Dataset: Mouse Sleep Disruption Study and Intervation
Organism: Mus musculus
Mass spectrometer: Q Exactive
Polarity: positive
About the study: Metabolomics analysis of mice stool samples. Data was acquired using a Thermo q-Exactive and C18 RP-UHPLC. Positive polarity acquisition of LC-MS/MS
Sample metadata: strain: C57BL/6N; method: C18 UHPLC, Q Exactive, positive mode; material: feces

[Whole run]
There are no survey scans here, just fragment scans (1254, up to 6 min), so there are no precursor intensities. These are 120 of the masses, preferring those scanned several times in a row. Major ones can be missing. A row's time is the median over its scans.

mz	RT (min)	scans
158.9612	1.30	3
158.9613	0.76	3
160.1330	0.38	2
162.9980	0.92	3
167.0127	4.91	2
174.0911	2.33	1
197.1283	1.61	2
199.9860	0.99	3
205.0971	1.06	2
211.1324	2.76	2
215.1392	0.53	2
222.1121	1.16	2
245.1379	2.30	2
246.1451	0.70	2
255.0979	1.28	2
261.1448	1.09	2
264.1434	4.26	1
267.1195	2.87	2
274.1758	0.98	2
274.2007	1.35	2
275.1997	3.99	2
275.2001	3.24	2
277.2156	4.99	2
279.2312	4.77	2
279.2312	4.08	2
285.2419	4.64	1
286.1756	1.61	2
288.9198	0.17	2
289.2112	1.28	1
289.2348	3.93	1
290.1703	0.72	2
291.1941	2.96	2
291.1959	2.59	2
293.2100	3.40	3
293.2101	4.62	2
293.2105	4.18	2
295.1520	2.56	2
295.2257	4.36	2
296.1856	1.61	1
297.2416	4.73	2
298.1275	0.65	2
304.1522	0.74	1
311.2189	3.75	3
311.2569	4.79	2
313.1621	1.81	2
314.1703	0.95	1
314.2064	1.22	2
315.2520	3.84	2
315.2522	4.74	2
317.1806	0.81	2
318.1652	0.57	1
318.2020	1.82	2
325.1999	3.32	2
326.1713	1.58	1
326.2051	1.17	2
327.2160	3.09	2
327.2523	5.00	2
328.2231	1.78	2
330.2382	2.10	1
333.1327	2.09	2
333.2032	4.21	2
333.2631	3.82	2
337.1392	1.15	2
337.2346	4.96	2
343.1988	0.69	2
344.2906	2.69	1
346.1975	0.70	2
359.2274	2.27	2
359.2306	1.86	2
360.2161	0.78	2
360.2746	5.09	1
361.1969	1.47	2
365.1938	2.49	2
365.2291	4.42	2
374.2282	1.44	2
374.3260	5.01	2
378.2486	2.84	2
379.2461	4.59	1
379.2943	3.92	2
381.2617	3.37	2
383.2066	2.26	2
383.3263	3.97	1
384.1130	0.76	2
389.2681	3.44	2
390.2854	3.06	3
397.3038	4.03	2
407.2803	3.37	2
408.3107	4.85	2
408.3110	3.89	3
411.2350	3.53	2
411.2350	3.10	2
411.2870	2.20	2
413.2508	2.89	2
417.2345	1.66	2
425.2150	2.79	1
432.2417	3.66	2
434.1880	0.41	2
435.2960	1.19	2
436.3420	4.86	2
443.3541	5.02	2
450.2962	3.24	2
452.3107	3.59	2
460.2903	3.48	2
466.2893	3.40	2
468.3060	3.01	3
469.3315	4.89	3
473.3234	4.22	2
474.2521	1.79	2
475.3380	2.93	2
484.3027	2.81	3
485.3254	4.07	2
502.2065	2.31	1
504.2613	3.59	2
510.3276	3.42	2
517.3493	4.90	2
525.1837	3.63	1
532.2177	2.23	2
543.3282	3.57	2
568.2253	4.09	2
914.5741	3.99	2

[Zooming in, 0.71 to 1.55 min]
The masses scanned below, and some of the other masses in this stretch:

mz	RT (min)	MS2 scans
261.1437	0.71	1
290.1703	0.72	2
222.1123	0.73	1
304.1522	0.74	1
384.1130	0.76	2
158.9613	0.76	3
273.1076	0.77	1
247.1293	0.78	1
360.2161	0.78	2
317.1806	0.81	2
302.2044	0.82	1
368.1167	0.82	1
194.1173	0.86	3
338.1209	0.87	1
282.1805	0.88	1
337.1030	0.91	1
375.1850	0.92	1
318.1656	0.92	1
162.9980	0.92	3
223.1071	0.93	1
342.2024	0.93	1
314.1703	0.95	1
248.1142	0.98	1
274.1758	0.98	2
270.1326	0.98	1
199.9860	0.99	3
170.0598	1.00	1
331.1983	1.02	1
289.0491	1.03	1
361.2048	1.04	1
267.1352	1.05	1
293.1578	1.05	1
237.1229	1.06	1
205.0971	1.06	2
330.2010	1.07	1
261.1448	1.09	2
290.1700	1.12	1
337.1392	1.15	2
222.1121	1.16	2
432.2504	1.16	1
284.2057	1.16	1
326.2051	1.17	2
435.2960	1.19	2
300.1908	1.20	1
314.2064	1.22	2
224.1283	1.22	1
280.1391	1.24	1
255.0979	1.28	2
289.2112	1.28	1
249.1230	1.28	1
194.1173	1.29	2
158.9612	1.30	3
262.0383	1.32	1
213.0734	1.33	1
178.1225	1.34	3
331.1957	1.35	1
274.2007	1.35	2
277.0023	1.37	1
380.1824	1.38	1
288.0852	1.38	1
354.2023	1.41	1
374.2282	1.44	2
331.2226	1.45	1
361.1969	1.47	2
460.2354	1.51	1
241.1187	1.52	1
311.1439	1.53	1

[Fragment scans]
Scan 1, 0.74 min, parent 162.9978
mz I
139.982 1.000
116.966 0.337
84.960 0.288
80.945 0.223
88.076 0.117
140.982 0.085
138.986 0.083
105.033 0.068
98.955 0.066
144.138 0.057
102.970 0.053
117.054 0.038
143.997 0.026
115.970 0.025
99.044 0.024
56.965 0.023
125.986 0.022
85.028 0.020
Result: Likely inorganic or metal-containing ion.

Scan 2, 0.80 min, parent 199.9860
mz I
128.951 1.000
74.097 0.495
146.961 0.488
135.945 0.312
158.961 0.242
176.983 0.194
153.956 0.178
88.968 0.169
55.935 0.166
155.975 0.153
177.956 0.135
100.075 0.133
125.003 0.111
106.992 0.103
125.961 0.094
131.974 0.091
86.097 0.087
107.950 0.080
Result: Likely inorganic or metal-containing ion.

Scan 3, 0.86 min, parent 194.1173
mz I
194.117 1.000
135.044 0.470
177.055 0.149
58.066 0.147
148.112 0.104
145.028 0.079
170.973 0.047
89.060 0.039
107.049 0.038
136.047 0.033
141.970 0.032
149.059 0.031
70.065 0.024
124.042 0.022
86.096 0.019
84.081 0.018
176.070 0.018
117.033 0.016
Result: Ion C11H16NO2+, likely [M+H]+ of C11H15NO2; structure open.

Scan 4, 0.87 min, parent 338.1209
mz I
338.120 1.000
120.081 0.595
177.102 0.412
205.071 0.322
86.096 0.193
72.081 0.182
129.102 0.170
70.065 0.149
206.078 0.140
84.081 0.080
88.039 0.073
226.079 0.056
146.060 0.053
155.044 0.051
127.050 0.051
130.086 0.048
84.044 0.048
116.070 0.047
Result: Ion formula probably C16H20NO7+. This spectrum alone may not be enough to confirm it.
Candidates for C16H19NO7 [M+H]+, with the chance of each: 1-DL-(Indole-3-acetyl)-myo-inositol, O=C(Cc1c[nH]c2ccccc12)OC1C(O)C(O)C(O)C(O)C1O 12% | Iaa-glucose, O=C(Cc1c[nH]c2ccccc12)OC1OC(CO)C(O)C(O)C1O 5% | something else 83%

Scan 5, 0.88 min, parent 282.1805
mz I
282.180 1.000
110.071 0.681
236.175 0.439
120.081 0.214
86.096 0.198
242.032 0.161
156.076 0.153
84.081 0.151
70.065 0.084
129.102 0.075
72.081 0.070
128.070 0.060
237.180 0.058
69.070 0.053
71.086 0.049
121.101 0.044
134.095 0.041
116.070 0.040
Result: Tentatively 3-(1H-imidazol-5-yl)-2-(octanoylamino)propanoic acid, CCCCCCCC(=O)NC(Cc1cnc[nH]1)C(=O)O or a related isomer (C14H23N3O3, [M+H]+). Likely class: Carboxylic acids and derivatives.
Candidates for C14H23N3O3 [M+H]+, with the chance of each: 3-(1H-imidazol-5-yl)-2-(octanoylamino)propanoic acid, CCCCCCCC(=O)NC(Cc1cnc[nH]1)C(=O)O 27% | CCCC(CCC)C(=O)NC(Cc1cnc[nH]1)C(=O)O 5% | 2-[butanoyl(butyl)amino]-3-(1H-imidazol-5-yl)propanoic acid, CCCCN(C(=O)CCC)C(Cc1cnc[nH]1)C(=O)O 3% | something else 65%

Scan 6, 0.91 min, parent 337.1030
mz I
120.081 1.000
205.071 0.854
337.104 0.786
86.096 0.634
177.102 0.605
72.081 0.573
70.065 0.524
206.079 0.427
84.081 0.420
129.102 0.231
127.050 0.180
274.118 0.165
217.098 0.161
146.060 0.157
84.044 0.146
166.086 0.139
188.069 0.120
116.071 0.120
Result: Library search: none. Ranked ion formulas (unconfirmed): C15H17N2O7+ 0.51. The first would be C15H16N2O7 as [M+H]+. Fragments with one fitting formula: 120.081 C8H10N+, 86.096 C5H12N+, 84.081 C5H10N+, 72.081 C4H10N+, 70.065 C4H8N+. Commonly read as 120.081 (phenylalanine immonium), 86.096 (leucine or isoleucine immonium), 84.081 (lysine or pipecolate immonium), though other structures fit.

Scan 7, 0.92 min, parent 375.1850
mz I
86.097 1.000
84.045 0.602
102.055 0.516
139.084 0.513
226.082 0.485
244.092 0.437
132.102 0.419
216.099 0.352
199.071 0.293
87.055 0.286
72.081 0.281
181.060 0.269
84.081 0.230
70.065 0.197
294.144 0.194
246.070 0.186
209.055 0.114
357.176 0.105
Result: Tentatively Asn-Glu-Ile, CCC(C)C(NC(=O)C(CCC(=O)O)NC(=O)C(N)CC(N)=O)C(=O)O or a related isomer (C15H26N4O7, [M+H]+).
Candidates for C15H26N4O7 [M+H]+, with the chance of each: Asn-Glu-Ile, CCC(C)C(NC(=O)C(CCC(=O)O)NC(=O)C(N)CC(N)=O)C(=O)O 34% | Asn-Glu-Leu, CC(C)CC(NC(=O)C(CCC(=O)O)NC(=O)C(N)CC(N)=O)C(=O)O 3% | something else 63%

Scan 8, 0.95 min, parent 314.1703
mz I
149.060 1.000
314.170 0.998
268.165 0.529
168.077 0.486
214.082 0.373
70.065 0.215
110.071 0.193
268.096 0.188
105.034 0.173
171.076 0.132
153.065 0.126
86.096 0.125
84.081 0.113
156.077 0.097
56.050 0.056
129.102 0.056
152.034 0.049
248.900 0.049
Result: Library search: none. Ranked ion formulas (unconfirmed): C14H24N3O5+ 0.82. The first would be C14H23N3O5 as [M+H]+. Precursor loses CH2O2 to 268.165. Fragments with one fitting formula: 86.096 C5H12N+, 84.081 C5H10N+, 70.065 C4H8N+, 56.050 C3H6N+. Commonly read as 70.065 (proline immonium), though other structures fit.

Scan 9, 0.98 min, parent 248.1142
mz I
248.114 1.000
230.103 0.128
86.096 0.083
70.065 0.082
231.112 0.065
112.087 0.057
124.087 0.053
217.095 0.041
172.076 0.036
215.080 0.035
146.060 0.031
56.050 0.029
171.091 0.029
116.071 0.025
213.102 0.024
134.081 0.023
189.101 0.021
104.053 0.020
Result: Ion formula probably C11H14N5O2+. A better scan would help confirm this.

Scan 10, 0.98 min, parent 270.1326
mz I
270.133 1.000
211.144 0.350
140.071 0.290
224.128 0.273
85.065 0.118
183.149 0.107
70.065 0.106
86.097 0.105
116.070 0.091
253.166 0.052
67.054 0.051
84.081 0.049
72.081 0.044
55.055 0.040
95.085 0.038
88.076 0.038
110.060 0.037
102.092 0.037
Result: Ion C13H20NO5+, likely [M+H]+ of C13H19NO5; structure open. A better scan would help confirm this.

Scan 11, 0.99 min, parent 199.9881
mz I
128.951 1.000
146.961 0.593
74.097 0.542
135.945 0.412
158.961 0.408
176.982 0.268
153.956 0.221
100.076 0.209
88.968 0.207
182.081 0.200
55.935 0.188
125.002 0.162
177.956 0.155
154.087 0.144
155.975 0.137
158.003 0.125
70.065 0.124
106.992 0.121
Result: Likely iron adduct ion: FeC4H13O3Cl+.

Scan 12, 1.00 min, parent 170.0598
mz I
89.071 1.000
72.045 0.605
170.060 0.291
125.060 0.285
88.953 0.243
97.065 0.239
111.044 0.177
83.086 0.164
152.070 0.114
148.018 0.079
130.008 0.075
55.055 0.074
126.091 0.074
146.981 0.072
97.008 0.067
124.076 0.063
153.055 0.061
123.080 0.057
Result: Ion formula probably C11H8NO+. This spectrum alone may not be enough to confirm it. Some main peaks are unassigned, so the spectrum may be mixed.

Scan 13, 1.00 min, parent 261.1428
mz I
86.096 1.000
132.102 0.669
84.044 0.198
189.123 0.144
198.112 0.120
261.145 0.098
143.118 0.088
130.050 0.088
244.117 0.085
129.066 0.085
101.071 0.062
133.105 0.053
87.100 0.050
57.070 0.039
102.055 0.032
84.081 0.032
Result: Level 3: C11H20N2O5 | [M+H]+ | gamma-Glutamylleucine or isomer | C(N)(CCC(=O)NC(CC(C)C)C(=O)O)C(=O)O. Belongs to Organic acids and derivatives > Carboxylic acids and derivatives.

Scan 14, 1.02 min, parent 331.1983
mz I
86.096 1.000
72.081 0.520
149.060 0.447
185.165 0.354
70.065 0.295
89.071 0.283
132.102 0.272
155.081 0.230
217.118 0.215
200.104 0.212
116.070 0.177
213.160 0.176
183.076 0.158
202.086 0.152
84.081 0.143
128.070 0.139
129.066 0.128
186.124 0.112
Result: Ion C14H27N4O5+, likely [M+H]+ of C14H26N4O5; structure open.
Candidates for C14H26N4O5 [M+H]+, with the chance of each: Gln-Ala-Ile, CCC(C)C(NC(=O)C(C)NC(=O)C(N)CCC(N)=O)C(=O)O 6% | Gln-Ala-Leu, CC(C)CC(NC(=O)C(C)NC(=O)C(N)CCC(N)=O)C(=O)O 5% | something else 89%

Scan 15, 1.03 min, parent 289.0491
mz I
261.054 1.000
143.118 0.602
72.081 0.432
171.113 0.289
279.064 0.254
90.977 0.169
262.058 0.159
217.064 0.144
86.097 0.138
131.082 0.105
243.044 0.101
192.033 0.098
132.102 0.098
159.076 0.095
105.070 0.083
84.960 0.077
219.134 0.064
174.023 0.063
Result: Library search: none. Ranked ion formulas (unconfirmed): C12H15Cl2N2O2+ 0.59. The first would be C12H14Cl2N2O2 as [M+H]+. Precursor loses CO to 261.054, CH2O2 to 243.044. Fragments with one fitting formula: 105.070 C8H9+, 86.097 C5H12N+, 72.081 C4H10N+.

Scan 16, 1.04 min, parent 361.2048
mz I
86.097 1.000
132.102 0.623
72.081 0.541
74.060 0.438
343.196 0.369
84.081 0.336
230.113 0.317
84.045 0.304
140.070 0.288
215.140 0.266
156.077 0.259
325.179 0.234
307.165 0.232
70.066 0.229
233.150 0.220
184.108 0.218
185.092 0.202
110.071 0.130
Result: Tentatively Gln-Thr-Leu, CC(C)CC(NC(=O)C(NC(=O)C(N)CCC(N)=O)C(C)O)C(=O)O or a related isomer (C15H28N4O6, [M+H]+).
Candidates for C15H28N4O6 [M+H]+, with the chance of each: Gln-Thr-Leu, CC(C)CC(NC(=O)C(NC(=O)C(N)CCC(N)=O)C(C)O)C(=O)O 30% | Gln-Thr-Ile, CCC(C)C(NC(=O)C(NC(=O)C(N)CCC(N)=O)C(C)O)C(=O)O 11% | something else 59%

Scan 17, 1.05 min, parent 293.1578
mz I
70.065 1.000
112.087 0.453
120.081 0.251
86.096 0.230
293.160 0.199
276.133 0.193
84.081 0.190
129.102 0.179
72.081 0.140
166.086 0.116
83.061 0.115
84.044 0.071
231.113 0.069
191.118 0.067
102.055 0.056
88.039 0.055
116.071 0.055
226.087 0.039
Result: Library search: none. Ranked ion formulas (unconfirmed): C12H22N4NaO3+ 0.19. Fragments with one fitting formula: 120.081 C8H10N+, 86.096 C5H12N+, 84.081 C5H10N+, 72.081 C4H10N+, 70.065 C4H8N+. Commonly read as 120.081 (phenylalanine immonium), 86.096 (leucine or isoleucine immonium), 84.081 (lysine or pipecolate immonium), though other structures fit.

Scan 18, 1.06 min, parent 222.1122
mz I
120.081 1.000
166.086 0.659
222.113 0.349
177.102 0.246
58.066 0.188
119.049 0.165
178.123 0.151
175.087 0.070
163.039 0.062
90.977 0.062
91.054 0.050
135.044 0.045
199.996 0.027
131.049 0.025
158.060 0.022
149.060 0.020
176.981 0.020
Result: C12H15NO3, [M+H]+, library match (level 2). SMILES CCC(=O)NC(Cc1ccccc1)C(=O)O

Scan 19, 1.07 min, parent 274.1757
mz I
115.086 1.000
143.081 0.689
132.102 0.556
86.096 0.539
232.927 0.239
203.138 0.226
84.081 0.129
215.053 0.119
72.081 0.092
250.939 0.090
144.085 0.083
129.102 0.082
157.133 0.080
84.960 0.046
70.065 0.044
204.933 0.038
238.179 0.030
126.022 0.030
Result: Ion C12H24N3O4+, likely [M+H]+ of C12H23N3O4; structure open.
Candidates for C12H23N3O4 [M+H]+, with the chance of each: Ala-Ala-Leu, CC(C)CC(NC(=O)C(C)NC(=O)C(C)N)C(=O)O 19% | Ala-Ala-Ile, CCC(C)C(NC(=O)C(C)NC(=O)C(C)N)C(=O)O 14% | something else 67%

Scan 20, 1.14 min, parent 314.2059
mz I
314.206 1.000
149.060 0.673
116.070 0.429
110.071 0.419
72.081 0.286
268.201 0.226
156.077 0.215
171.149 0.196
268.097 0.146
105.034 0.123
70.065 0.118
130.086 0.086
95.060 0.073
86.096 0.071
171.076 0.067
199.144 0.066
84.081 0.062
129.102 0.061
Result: Ion C15H28N3O4+, likely [M+H]+ of C15H27N3O4; structure open.
Candidates for C15H27N3O4 [M+H]+, with the chance of each: Val-Val-Pro, CC(C)C(N)C(=O)NC(C(=O)N1CCCC1C(=O)O)C(C)C 28% | something else 72%

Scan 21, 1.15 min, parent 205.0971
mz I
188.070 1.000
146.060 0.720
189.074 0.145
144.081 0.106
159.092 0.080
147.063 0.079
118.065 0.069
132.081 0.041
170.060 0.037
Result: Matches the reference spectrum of Tryptophan. Formula C11H12N2O2, ion [M+H]+, structure NC(Cc1c[nH]c2ccccc12)C(=O)O. Alternative with the same formula: O=C(O)CNCc1c[nH]c2ccccc12. Belongs to Organoheterocyclic compounds > Indoles and derivatives.

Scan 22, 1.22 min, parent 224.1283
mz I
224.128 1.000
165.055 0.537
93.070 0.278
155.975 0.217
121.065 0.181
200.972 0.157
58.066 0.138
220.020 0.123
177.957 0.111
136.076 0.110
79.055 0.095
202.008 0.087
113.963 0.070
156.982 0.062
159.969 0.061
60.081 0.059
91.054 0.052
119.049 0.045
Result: Composition C12H18NO3+; not identified further.

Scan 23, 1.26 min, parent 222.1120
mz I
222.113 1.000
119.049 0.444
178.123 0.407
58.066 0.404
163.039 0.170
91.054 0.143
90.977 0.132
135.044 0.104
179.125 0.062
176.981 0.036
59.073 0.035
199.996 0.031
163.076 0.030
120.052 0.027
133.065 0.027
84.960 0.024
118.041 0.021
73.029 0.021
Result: Composition C12H16NO3+; not identified further.
Candidates for C12H16NO3 [M]+, with the chance of each: C[N+](C)(C)CC(=O)c1ccc(C(=O)O)cc1 (in silico) 9% | C[N+](C)(C)C(C(=O)O)C(=O)c1ccccc1 (in silico) 7% | something else 84%

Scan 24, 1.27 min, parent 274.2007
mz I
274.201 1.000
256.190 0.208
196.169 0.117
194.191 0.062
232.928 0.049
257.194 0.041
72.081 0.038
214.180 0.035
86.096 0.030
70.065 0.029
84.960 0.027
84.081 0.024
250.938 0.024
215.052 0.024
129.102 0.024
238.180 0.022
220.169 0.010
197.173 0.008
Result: Ion C14H28NO4+, likely [M+H]+ of C14H27NO4; structure open.
Candidates for C14H27NO4 [M+H]+, with the chance of each: CC1NC(CCCCCC(O)CC(=O)O)CCC1O (in silico) 15% | CCCC(O)CC1CCCC(CC(O)CC(=O)O)N1 (in silico) 4% | something else 81%

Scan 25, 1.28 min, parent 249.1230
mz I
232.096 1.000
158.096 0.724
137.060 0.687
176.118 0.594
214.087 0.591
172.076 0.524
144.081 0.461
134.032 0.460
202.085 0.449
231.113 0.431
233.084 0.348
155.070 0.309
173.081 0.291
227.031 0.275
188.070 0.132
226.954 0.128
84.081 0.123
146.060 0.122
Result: Composition C13H17N2O3+; not identified further.

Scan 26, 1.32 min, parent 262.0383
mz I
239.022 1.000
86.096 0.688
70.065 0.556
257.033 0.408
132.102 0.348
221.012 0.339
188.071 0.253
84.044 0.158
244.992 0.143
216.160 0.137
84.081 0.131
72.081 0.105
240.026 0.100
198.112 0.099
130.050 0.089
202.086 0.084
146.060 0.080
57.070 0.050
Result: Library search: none. No formula scored well. Fragments with one fitting formula: 130.050 C5H8NO3+, 84.081 C5H10N+, 84.044 C4H6NO+, 72.081 C4H10N+, 70.065 C4H8N+. Commonly read as 84.044 (glutamate or glutamine fragment), 70.065 (proline immonium), though other structures fit.

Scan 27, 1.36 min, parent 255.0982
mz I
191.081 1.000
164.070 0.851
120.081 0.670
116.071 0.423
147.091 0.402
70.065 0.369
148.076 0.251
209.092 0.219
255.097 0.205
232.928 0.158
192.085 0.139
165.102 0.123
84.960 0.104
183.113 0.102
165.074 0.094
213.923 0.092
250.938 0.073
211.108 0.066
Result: Composition C11H15N2O5+; not identified further. Likely class: Carboxylic acids and derivatives.

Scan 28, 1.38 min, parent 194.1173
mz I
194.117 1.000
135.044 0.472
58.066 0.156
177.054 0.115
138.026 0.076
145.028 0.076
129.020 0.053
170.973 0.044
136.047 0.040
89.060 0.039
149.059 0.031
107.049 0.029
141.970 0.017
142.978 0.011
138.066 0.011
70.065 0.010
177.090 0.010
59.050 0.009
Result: Composition C11H16NO2+; not identified further.
Candidates for C11H16NO2 [M]+, with the chance of each: (4-carboxyphenyl)methyl-trimethylazanium, C[N+](C)(C)Cc1ccc(C(=O)O)cc1 15% | something else 85%

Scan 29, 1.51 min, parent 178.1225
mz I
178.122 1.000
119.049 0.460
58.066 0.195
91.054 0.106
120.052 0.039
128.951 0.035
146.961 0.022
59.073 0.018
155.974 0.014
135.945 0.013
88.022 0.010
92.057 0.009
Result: Composition C11H16NO+; not identified further. Likely class: Benzene and substituted derivatives.
Candidates for C11H16NO [M]+, with the chance of each: (3-formylphenyl)methyl-trimethylazanium, C[N+](C)(C)Cc1cccc(C=O)c1 34% | (2-formylphenyl)methyl-trimethylazanium, C[N+](C)(C)Cc1ccccc1C=O 27% | trimethyl(phenacyl)azanium, C[N+](C)(C)CC(=O)c1ccccc1 16% | (4-formylphenyl)methyl-trimethylazanium, C[N+](C)(C)Cc1ccc(C=O)cc1 4% | something else 19%

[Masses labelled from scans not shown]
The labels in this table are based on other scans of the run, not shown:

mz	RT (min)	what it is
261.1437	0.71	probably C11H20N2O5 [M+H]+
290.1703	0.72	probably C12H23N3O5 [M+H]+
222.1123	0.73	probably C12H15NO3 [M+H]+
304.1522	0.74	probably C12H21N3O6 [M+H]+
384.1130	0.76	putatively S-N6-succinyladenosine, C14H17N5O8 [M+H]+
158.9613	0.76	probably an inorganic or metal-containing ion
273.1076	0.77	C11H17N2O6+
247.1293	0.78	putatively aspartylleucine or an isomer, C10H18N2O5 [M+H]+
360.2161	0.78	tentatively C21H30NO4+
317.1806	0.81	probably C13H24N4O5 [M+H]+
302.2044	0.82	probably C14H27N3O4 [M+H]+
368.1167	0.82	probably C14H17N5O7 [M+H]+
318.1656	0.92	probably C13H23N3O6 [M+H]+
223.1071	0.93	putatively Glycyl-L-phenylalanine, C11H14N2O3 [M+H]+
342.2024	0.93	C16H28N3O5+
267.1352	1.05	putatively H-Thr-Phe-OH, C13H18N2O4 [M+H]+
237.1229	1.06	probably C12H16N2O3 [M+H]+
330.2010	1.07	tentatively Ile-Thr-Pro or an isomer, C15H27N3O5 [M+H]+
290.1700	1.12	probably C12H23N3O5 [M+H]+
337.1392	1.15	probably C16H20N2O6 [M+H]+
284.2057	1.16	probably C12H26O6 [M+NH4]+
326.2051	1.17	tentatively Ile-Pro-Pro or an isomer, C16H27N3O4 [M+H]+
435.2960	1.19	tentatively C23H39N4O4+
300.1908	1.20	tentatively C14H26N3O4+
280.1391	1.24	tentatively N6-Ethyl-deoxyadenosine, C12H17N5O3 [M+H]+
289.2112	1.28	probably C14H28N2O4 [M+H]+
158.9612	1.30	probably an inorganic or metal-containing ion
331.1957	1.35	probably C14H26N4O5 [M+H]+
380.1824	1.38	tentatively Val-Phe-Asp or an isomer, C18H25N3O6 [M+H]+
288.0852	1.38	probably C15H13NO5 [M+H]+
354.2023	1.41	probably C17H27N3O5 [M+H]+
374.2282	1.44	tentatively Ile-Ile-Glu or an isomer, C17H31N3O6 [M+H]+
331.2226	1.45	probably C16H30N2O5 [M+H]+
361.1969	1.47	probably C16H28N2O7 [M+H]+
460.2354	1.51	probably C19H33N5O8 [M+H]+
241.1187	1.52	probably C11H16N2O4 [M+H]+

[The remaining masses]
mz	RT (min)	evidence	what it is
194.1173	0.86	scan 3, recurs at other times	probably C11H15NO2 [M+H]+ (perhaps background, or a peak's tail)
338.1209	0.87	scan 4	tentatively C16H20NO7+
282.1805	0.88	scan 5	tentatively 3-(1H-imidazol-5-yl)-2-(octanoylamino)propanoic acid or an isomer, C14H23N3O3 [M+H]+
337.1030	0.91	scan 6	unknown
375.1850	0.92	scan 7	tentatively Asn-Glu-Ile or an isomer, C15H26N4O7 [M+H]+
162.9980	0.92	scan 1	probably an inorganic or metal-containing ion
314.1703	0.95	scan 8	unknown
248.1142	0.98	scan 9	tentatively C11H14N5O2+
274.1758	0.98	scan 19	probably C12H23N3O4 [M+H]+
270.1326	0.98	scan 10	probably C13H19NO5 [M+H]+
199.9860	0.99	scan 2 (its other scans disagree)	probably an inorganic or metal-containing ion
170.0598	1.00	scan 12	tentatively C11H8NO+ (the spectrum may be mixed)
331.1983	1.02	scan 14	probably C14H26N4O5 [M+H]+
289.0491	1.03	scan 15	unknown
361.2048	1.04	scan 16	tentatively Gln-Thr-Leu or an isomer, C15H28N4O6 [M+H]+
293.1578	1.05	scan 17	unknown
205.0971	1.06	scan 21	putatively Tryptophan or an isomer, C11H12N2O2 [M+H]+
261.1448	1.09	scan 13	tentatively gamma-Glutamylleucine or an isomer, C11H20N2O5 [M+H]+
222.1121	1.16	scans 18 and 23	putatively CCC(=O)NC(Cc1ccccc1)C(=O)O, C12H15NO3 [M+H]+
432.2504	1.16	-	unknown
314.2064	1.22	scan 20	probably C15H27N3O4 [M+H]+
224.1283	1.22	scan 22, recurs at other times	C12H18NO3+ (perhaps background, or a peak's tail)
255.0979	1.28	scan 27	C11H15N2O5+
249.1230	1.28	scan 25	C13H17N2O3+
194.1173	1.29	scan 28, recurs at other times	C11H16NO2+ (perhaps background, or a peak's tail)
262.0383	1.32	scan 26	unknown
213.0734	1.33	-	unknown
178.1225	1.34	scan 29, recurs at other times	C11H16NO+ (perhaps background, or a peak's tail)
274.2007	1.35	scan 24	probably C14H27NO4 [M+H]+
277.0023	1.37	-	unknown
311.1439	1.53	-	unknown